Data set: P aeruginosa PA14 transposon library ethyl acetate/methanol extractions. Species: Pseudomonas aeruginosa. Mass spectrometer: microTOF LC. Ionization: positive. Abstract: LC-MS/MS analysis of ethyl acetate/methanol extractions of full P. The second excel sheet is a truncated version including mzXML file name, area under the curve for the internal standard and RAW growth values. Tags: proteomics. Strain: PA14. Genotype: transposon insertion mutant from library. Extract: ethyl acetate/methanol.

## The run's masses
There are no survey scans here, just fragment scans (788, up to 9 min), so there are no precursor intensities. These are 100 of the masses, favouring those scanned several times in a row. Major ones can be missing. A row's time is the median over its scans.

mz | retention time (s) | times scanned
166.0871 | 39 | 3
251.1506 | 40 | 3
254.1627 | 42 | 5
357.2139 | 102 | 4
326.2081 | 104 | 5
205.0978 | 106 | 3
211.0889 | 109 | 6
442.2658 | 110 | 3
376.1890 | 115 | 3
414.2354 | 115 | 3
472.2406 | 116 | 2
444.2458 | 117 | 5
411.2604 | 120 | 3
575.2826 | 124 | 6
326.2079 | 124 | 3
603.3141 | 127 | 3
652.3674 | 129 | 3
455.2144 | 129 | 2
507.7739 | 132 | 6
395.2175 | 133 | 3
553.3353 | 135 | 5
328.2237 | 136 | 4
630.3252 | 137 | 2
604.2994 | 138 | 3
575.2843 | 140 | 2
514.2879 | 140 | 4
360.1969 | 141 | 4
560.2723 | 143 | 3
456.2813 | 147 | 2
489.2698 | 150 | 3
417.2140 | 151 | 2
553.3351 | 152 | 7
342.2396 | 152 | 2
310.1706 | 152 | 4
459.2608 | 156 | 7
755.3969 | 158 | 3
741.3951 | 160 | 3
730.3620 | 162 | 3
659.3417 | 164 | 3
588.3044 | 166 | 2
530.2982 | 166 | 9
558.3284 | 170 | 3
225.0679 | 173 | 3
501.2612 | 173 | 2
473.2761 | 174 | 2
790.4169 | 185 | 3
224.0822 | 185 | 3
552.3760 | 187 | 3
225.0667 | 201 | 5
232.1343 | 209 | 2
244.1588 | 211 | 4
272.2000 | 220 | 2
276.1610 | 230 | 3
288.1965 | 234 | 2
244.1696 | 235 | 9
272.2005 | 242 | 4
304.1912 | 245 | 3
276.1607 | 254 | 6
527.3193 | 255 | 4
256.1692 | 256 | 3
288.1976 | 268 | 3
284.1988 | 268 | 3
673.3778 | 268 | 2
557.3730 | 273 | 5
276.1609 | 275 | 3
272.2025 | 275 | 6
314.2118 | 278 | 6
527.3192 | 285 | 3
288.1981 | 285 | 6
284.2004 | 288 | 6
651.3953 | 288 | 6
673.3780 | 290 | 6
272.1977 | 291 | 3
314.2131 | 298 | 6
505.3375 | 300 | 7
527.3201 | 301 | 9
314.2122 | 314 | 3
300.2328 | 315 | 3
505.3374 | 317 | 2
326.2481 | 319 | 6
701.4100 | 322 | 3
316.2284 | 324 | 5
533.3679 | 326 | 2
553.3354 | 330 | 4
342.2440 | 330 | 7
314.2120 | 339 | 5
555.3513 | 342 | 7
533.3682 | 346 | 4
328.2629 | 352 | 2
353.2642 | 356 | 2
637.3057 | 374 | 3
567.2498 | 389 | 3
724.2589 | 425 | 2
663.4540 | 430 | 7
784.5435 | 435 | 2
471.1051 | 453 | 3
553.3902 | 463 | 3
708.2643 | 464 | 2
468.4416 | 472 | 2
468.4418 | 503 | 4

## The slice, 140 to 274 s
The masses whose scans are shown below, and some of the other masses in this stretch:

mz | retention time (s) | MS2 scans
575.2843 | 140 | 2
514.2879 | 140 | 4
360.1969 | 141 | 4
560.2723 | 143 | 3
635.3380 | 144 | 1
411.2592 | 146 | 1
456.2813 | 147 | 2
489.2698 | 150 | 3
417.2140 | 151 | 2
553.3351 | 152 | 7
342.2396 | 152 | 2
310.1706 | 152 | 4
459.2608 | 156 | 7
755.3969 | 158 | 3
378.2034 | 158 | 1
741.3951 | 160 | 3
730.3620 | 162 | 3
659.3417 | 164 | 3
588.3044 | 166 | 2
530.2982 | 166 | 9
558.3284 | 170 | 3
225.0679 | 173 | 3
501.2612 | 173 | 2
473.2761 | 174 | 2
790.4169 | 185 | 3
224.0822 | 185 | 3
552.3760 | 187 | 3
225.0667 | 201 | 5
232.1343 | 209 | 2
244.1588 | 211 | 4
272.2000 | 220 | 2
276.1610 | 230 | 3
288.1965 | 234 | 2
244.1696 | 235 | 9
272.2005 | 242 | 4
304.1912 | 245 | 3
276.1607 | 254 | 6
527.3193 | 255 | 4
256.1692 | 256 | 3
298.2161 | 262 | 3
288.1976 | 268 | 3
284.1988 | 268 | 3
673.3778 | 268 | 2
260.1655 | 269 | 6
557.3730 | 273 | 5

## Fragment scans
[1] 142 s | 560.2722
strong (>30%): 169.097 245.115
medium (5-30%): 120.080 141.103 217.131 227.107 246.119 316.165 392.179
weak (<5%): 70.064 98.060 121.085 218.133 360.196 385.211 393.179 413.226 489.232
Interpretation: [M+H]+ of C27H37N5O8; probably CC(N)C(=O)N1CCCC1C(=O)NC(Cc1ccccc1)C(=O)N1CCCC1C(=O)NC(CCC(=O)O)C(=O)O or a near isomer.
Fragment ions: 227.107 C15H15O2+; 169.097 C8H13N2O2+; 141.103 C7H13N2O+; 120.080 C8H10N+

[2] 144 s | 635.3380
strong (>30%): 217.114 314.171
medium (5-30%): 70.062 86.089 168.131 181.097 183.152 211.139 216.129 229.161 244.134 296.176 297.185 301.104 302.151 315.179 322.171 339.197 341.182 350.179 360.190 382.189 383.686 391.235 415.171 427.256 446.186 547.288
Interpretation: Tentative composition C30H47N6O9+. A better scan would help confirm this.
Fragment ions: 547.288 C26H39N6O7+ loss of C4H8O2; 322.171 C11H24N5O6+; 314.171 C14H24N3O5+; 296.176 C18H22N3O+; 244.134 C15H18NO2+; 229.161 C16H21O+; 211.139 C6H19N4O4+; 181.097 C9H13N2O2+

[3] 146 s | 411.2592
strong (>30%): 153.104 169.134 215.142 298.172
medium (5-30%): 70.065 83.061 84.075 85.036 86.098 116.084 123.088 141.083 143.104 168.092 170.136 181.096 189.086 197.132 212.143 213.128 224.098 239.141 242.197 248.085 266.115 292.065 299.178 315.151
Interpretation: Ion C20H35N4O5+, likely [M+H]+ of C20H34N4O5; structure open. A better scan would help confirm this.
Fragment ions: 266.115 C12H16N3O4+ loss of C8H19NO; 215.142 C15H19O+ loss of C5H16N4O4; 213.128 C15H17O+; 212.143 C15H18N+; 197.132 C15H17+; 189.086 C7H13N2O4+; 181.096 C9H13N2O2+; 169.134 C9H17N2O+; 86.098 C5H12N+; 83.061 C4H7N2+; 70.065 C4H8N+

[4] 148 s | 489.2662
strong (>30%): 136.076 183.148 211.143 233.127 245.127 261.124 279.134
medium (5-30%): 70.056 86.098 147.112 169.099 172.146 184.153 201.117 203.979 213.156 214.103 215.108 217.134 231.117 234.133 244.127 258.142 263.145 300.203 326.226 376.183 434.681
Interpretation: [M+H]+ of C25H36N4O6; a weak lead is CC(C)CC(N)C(=O)N1CCCC1C(=O)NC(Cc1ccc(O)cc1)C(=O)N1CCCC1C(=O)O or something close to it. Likely class: Polypeptides.
Candidates for C25H36N4O6 [M+H]+, with the chance of each: 30% CC(C)CC(N)C(=O)N1CCCC1C(=O)NC(Cc1ccc(O)cc1)C(=O)N1CCCC1C(=O)O; 7% CCC(C)C(N)C(=O)N1CCCC1C(=O)NC(Cc1ccc(O)cc1)C(=O)N1CCCC1C(=O)O (in silico); 63% none of these
Fragment ions: 376.183 C19H26N3O5+ loss of C6H11NO; 279.134 C14H19N2O4+; 263.145 C19H19O+; 261.124 C14H17N2O3+; 244.127 C10H18N3O4+; 234.133 C10H20NO5+; 231.117 C18H15+; 217.134 C13H17N2O+; 215.108 C14H15O2+; 214.103 C5H16N3O6+; 211.143 C11H19N2O2+; 183.148 C10H19N2O+; 169.099 C8H13N2O2+; 147.112 C6H15N2O2+; 136.076 C8H10NO+; 86.098 C5H12N+

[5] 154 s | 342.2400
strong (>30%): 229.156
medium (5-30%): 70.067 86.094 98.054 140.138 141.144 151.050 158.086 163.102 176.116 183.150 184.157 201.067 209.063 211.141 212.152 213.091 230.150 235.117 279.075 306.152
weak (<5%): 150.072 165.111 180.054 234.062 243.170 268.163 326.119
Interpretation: [M+H]+ of C17H31N3O4; a weak lead is diprotin A, CCC(C)C(N)C(=O)N1CCCC1C(=O)NC(C(=O)O)C(C)CC or something close to it.
Candidates for C17H31N3O4 [M+H]+, with the chance of each: 34% diprotin A, CCC(C)C(N)C(=O)N1CCCC1C(=O)NC(C(=O)O)C(C)CC; 18% Ile-Pro-Leu, CCC(C)C(N)C(=O)N1CCCC1C(=O)NC(CC(C)C)C(=O)O; 5% Leu-Pro-Ile, CCC(C)C(NC(=O)C1CCCN1C(=O)C(N)CC(C)C)C(=O)O; 3% CCC(C)C(N)C(=O)N1CCCC1C(=O)NC(C(=O)OC)C(C)C (in silico); 40% none of these
Fragment ions: 268.163 C13H22N3O3+ loss of C4H10O; 243.170 C12H23N2O3+ loss of C5H9NO; 230.150 C10H20N3O3+ loss of C7H12O; 229.156 C11H21N2O3+ loss of C6H11NO; 183.150 C10H19N2O+ loss of C7H13NO3; 165.111 C7H17O4+ loss of C10H15N3; 151.050 C7H7N2O2+

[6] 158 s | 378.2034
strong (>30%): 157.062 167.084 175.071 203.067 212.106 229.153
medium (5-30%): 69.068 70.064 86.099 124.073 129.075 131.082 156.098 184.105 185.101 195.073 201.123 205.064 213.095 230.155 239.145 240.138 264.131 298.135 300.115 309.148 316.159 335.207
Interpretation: Tentative composition C19H28N3O5+. A better scan would help confirm this.
Fragment ions: 240.138 C16H18NO+ loss of C3H10N2O4; 239.145 C17H19O+ loss of C2H9N3O4; 229.153 C11H21N2O3+ loss of C8H7NO2; 212.106 C14H14NO+ loss of C5H14N2O4; 205.064 C15H9O+; 203.067 C7H11N2O5+ loss of C12H17N; 201.123 C9H17N2O3+ loss of C10H11NO2; 175.071 C6H11N2O4+; 167.084 C13H11+; 157.062 C6H9N2O3+; 131.082 C5H11N2O2+; 70.064 C4H8N+; 69.068 C5H9+

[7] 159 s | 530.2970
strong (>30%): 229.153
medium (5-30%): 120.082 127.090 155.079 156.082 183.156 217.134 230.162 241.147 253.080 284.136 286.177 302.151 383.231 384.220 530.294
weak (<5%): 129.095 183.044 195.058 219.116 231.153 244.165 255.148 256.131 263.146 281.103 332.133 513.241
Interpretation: Ion C27H40N5O6+, likely [M+H]+ of C27H39N5O6; structure open. A better scan would help confirm this.
Candidates for C27H39N5O6 [M+H]+, with the chance of each: 26% CCC(C)C(NC(=O)C1CCCN1C(=O)CNC(=O)C1CCCN1C(=O)C(N)Cc1ccccc1)C(=O)O; 6% CC(C)CC(NC(=O)C1CCCN1C(=O)CNC(=O)C1CCCN1C(=O)C(N)Cc1ccccc1)C(=O)O (in silico); 3% CCC(C)C(NC(=O)C1CCCN1C(=O)C(Cc1ccccc1)NC(=O)C1CCCN1C(=O)CN)C(=O)O; 65% none of these
Fragment ions: 530.294 C27H40N5O6+ (precursor); 302.151 C16H20N3O3+; 284.136 C11H18N5O4+; 253.080 C11H13N2O5+; 244.165 C11H22N3O3+; 241.147 C14H17N4+; 230.162 C9H20N5O2+; 229.153 C11H21N2O3+; 217.134 C13H17N2O+; 120.082 C8H10N+

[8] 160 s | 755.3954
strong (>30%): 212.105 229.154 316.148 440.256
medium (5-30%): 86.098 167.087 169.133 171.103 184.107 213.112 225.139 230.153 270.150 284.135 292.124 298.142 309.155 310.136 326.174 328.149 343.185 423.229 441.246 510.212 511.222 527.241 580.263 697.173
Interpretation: Ion C33H55N8O12+, likely [M+H]+ of C33H54N8O12; structure open.
Fragment ions: 230.153 C15H20NO+; 184.107 C8H14N3O2+; 171.103 C9H15O3+; 169.133 C9H17N2O+; 167.087 C13H11+; 86.098 C5H12N+

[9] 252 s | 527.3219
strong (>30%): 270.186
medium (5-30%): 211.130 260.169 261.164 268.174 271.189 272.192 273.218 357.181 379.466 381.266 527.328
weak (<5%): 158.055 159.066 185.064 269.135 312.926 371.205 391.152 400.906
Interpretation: Tentative composition C26H48NaO9+. Some main peaks are unassigned, so the spectrum may be mixed.

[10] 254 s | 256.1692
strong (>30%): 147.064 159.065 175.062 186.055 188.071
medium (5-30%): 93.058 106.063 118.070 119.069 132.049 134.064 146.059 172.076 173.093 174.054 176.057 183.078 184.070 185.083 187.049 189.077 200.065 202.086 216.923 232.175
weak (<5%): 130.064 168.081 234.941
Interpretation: Tentative composition C17H22NO+. A better scan would help confirm this. Some main peaks are unassigned, so the spectrum may be mixed.

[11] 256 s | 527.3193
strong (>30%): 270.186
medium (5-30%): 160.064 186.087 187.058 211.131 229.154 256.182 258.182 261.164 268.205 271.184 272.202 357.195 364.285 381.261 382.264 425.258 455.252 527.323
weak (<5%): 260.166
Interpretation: [M+Na]+ of C26H48O9; a weak lead is Rha-C10-C10, CCCCCCCC(CC(=O)O)OC(=O)CC(CCCCCCC)OC1OC(C)C(O)C(O)C1O or something close to it. A better scan would help confirm this.
Candidates for C26H48O9 [M+Na]+, with the chance of each: 33% Rha-C10-C10, CCCCCCCC(CC(=O)O)OC(=O)CC(CCCCCCC)OC1OC(C)C(O)C(O)C1O; 67% none of these
Fragment ions: 527.323 C26H48NaO9+ (precursor); 425.258 C23H37O7+; 381.261 C20H38NaO5+ loss of C6H10O4; 229.154 C14H22NaO+

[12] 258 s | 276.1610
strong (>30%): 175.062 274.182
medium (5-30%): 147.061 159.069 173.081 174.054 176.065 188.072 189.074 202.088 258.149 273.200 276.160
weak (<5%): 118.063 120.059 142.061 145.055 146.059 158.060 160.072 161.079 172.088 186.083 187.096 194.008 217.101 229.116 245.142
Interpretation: Ion C16H22NO3+, likely [M+H]+ of C16H21NO3; structure open.

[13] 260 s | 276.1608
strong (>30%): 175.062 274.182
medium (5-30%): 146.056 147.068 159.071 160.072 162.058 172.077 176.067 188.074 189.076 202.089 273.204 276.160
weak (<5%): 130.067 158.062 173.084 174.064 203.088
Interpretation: The ion is C16H22NO3+. A better scan would help confirm this. Some main peaks are unassigned, so the spectrum may be mixed.

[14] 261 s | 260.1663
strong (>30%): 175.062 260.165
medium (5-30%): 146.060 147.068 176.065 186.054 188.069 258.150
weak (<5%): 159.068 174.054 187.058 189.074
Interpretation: Ion C16H22NO2+, likely [M+H]+ of C16H21NO2; structure open.
Candidates for C16H21NO2 [M+H]+, with the chance of each: 39% 2-heptyl-3-hydroxy-4(1H)-Quinolone, CCCCCCCc1nc2ccccc2c(O)c1O; 61% none of these
Fragment ions: 260.165 C16H22NO2+ (precursor); 188.069 C11H10NO2+ loss of C5H12; 146.060 C9H8NO+ loss of C7H14O

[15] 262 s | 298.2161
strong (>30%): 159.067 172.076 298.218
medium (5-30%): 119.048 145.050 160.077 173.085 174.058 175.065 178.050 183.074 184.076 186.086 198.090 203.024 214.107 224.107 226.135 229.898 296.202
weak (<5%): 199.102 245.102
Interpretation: [M+H]+ of C20H27NO; a weak lead is CCCCCCCCC=CCc1cc(=O)c2ccccc2[nH]1 or something close to it.
Candidates for C20H27NO [M+H]+, with the chance of each: 50% CCCCCCCCC=CCc1cc(=O)c2ccccc2[nH]1; 6% 2-[(E)-dec-1-enyl]-1-methylquinolin-4-one, CCCCCCCCC=Cc1cc(=O)c2ccccc2n1C; 4% 2-octyl-1-prop-1-enylquinolin-4-one, CC=Cn1c(CCCCCCCC)cc(=O)c2ccccc21; 40% none of these
Fragment ions: 298.218 C20H28NO+ (precursor); 198.090 C13H12NO+ loss of C7H16; 184.076 C12H10NO+ loss of C8H18; 172.076 C11H10NO+ loss of C9H18; 160.077 C10H10NO+ loss of C10H18; 119.048 C8H7O+ loss of C12H21N

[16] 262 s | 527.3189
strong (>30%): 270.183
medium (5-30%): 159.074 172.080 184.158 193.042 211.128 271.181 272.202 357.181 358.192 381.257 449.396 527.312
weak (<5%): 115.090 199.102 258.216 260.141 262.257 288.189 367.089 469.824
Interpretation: [M+Na]+ of C26H48O9; a weak lead is Rha-C10-C10, CCCCCCCC(CC(=O)O)OC(=O)CC(CCCCCCC)OC1OC(C)C(O)C(O)C1O or something close to it. A better scan would help confirm this.
Candidates for C26H48O9 [M+Na]+, with the chance of each: 33% Rha-C10-C10, CCCCCCCC(CC(=O)O)OC(=O)CC(CCCCCCC)OC1OC(C)C(O)C(O)C1O; 67% none of these
Fragment ions: 381.257 C20H38NaO5+ loss of C6H10O4; 211.128 C10H20NaO3+

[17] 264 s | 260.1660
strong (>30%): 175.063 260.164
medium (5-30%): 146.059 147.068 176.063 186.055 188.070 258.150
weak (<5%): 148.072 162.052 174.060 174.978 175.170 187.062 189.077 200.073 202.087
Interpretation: Ion C16H22NO2+, likely [M+H]+ of C16H21NO2; structure open.
Candidates for C16H21NO2 [M+H]+, with the chance of each: 39% 2-heptyl-3-hydroxy-4(1H)-Quinolone, CCCCCCCc1nc2ccccc2c(O)c1O; 61% none of these
Fragment ions: 260.164 C16H22NO2+ (precursor); 188.070 C11H10NO2+ loss of C5H12; 146.059 C9H8NO+ loss of C7H14O

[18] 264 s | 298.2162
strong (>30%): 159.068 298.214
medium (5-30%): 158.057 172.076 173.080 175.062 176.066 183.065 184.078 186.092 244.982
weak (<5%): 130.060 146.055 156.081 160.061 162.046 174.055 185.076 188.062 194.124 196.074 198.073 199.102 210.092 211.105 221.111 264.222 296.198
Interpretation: Ion C20H28NO+, likely [M+H]+ of C20H27NO; structure open.

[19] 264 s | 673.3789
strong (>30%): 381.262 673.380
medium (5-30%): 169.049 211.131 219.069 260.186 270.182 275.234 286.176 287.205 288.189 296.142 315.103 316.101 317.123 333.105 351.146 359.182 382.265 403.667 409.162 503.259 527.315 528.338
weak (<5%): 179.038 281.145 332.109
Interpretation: [M+Na]+ of C32H58O13; a weak lead is Rha-Rha-C10-C10, CCCCCCCC(CC(=O)O)OC(=O)CC(CCCCCCC)OC1OC(C)C(O)C(O)C1OC1OC(C)C(O)C(O)C1O or something close to it. Likely class: Fatty Acyls. A better scan would help confirm this.
Fragment ions: 673.380 C32H58NaO13+ (precursor); 527.315 C26H48NaO9+ loss of C6H10O4; 351.146 C18H23O7+; 333.105 C10H21O12+; 169.049 C8H9O4+

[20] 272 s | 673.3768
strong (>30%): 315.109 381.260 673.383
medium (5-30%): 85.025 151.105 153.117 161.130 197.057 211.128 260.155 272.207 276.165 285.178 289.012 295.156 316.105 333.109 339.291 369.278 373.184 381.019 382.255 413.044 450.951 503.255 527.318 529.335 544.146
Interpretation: Tentative composition C32H58NaO13+.
Candidates for C32H58O13 [M+Na]+, with the chance of each: 39% Rha-Rha-C10-C10, CCCCCCCC(CC(=O)O)OC(=O)CC(CCCCCCC)OC1OC(C)C(O)C(O)C1OC1OC(C)C(O)C(O)C1O; 12% CCCCCCCC(CC(=O)O)OC(=O)CC(CCCCCCC)OC1OC(C)C(O)C(OC2OC(C)C(O)C(O)C2O)C1O; 3% CC1OC(OC2C(OCCCCCCCCCC(=O)OCCCCCCCCCC(=O)O)OC(C)C(O)C2O)C(O)C(O)C1O; 46% none of these
Fragment ions: 673.383 C32H58NaO13+ (precursor); 527.318 C26H48NaO9+ loss of C6H10O4; 339.291 C21H39O3+; 315.109 C14H19O8+; 295.156 C16H23O5+; 211.128 C10H20NaO3+; 85.025 C2H6NaO2+

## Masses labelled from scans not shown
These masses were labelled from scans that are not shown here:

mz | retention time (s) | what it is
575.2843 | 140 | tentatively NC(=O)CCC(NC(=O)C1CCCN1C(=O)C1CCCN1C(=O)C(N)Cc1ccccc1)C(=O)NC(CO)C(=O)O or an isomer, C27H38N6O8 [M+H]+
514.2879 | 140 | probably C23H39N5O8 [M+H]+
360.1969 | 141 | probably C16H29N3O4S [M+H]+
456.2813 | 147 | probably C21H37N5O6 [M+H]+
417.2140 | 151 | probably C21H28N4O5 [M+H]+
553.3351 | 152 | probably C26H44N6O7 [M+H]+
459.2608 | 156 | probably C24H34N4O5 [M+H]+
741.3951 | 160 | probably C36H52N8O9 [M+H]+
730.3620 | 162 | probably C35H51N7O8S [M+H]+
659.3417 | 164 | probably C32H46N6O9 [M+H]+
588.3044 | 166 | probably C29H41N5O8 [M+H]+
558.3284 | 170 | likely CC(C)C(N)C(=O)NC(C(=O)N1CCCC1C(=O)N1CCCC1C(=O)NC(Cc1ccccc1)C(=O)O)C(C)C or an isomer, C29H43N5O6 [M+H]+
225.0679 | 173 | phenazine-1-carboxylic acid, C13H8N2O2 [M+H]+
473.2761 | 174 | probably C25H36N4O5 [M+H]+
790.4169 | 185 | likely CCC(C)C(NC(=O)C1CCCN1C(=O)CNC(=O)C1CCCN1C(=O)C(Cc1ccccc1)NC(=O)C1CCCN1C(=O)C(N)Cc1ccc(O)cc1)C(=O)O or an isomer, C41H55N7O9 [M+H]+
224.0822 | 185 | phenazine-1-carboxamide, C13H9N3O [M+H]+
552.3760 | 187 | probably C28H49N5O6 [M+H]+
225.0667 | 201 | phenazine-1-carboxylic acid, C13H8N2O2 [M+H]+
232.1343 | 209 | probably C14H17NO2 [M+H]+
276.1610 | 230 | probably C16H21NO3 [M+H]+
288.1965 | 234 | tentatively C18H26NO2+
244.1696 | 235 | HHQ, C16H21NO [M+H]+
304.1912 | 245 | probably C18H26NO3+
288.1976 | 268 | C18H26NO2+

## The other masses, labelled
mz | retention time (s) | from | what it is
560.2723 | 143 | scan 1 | likely CC(N)C(=O)N1CCCC1C(=O)NC(Cc1ccccc1)C(=O)N1CCCC1C(=O)NC(CCC(=O)O)C(=O)O or an isomer, C27H37N5O8 [M+H]+
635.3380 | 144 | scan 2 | tentatively C30H47N6O9+
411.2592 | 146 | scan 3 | probably C20H34N4O5 [M+H]+
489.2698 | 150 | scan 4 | tentatively CC(C)CC(N)C(=O)N1CCCC1C(=O)NC(Cc1ccc(O)cc1)C(=O)N1CCCC1C(=O)O or an isomer, C25H36N4O6 [M+H]+
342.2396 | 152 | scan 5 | tentatively diprotin A or an isomer, C17H31N3O4 [M+H]+
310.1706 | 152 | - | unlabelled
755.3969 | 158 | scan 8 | probably C33H54N8O12 [M+H]+
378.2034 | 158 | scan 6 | tentatively C19H28N3O5+
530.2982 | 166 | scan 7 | probably C27H39N5O6 [M+H]+
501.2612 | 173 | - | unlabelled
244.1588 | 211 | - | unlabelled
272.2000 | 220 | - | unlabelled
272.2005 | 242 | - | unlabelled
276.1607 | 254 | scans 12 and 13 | probably C16H21NO3 [M+H]+
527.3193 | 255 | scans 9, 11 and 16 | tentatively Rha-C10-C10 or an isomer, C26H48O9 [M+Na]+
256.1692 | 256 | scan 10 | tentatively C17H22NO+ (the spectrum may be mixed)
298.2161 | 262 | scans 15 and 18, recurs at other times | tentatively CCCCCCCCC=CCc1cc(=O)c2ccccc2[nH]1 or an isomer, C20H27NO [M+H]+ (perhaps background, or a peak's tail)
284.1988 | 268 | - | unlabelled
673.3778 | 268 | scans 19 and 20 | tentatively Rha-Rha-C10-C10 or an isomer, C32H58O13 [M+Na]+
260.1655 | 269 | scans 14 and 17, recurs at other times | probably C16H21NO2 [M+H]+ (perhaps background, or a peak's tail)
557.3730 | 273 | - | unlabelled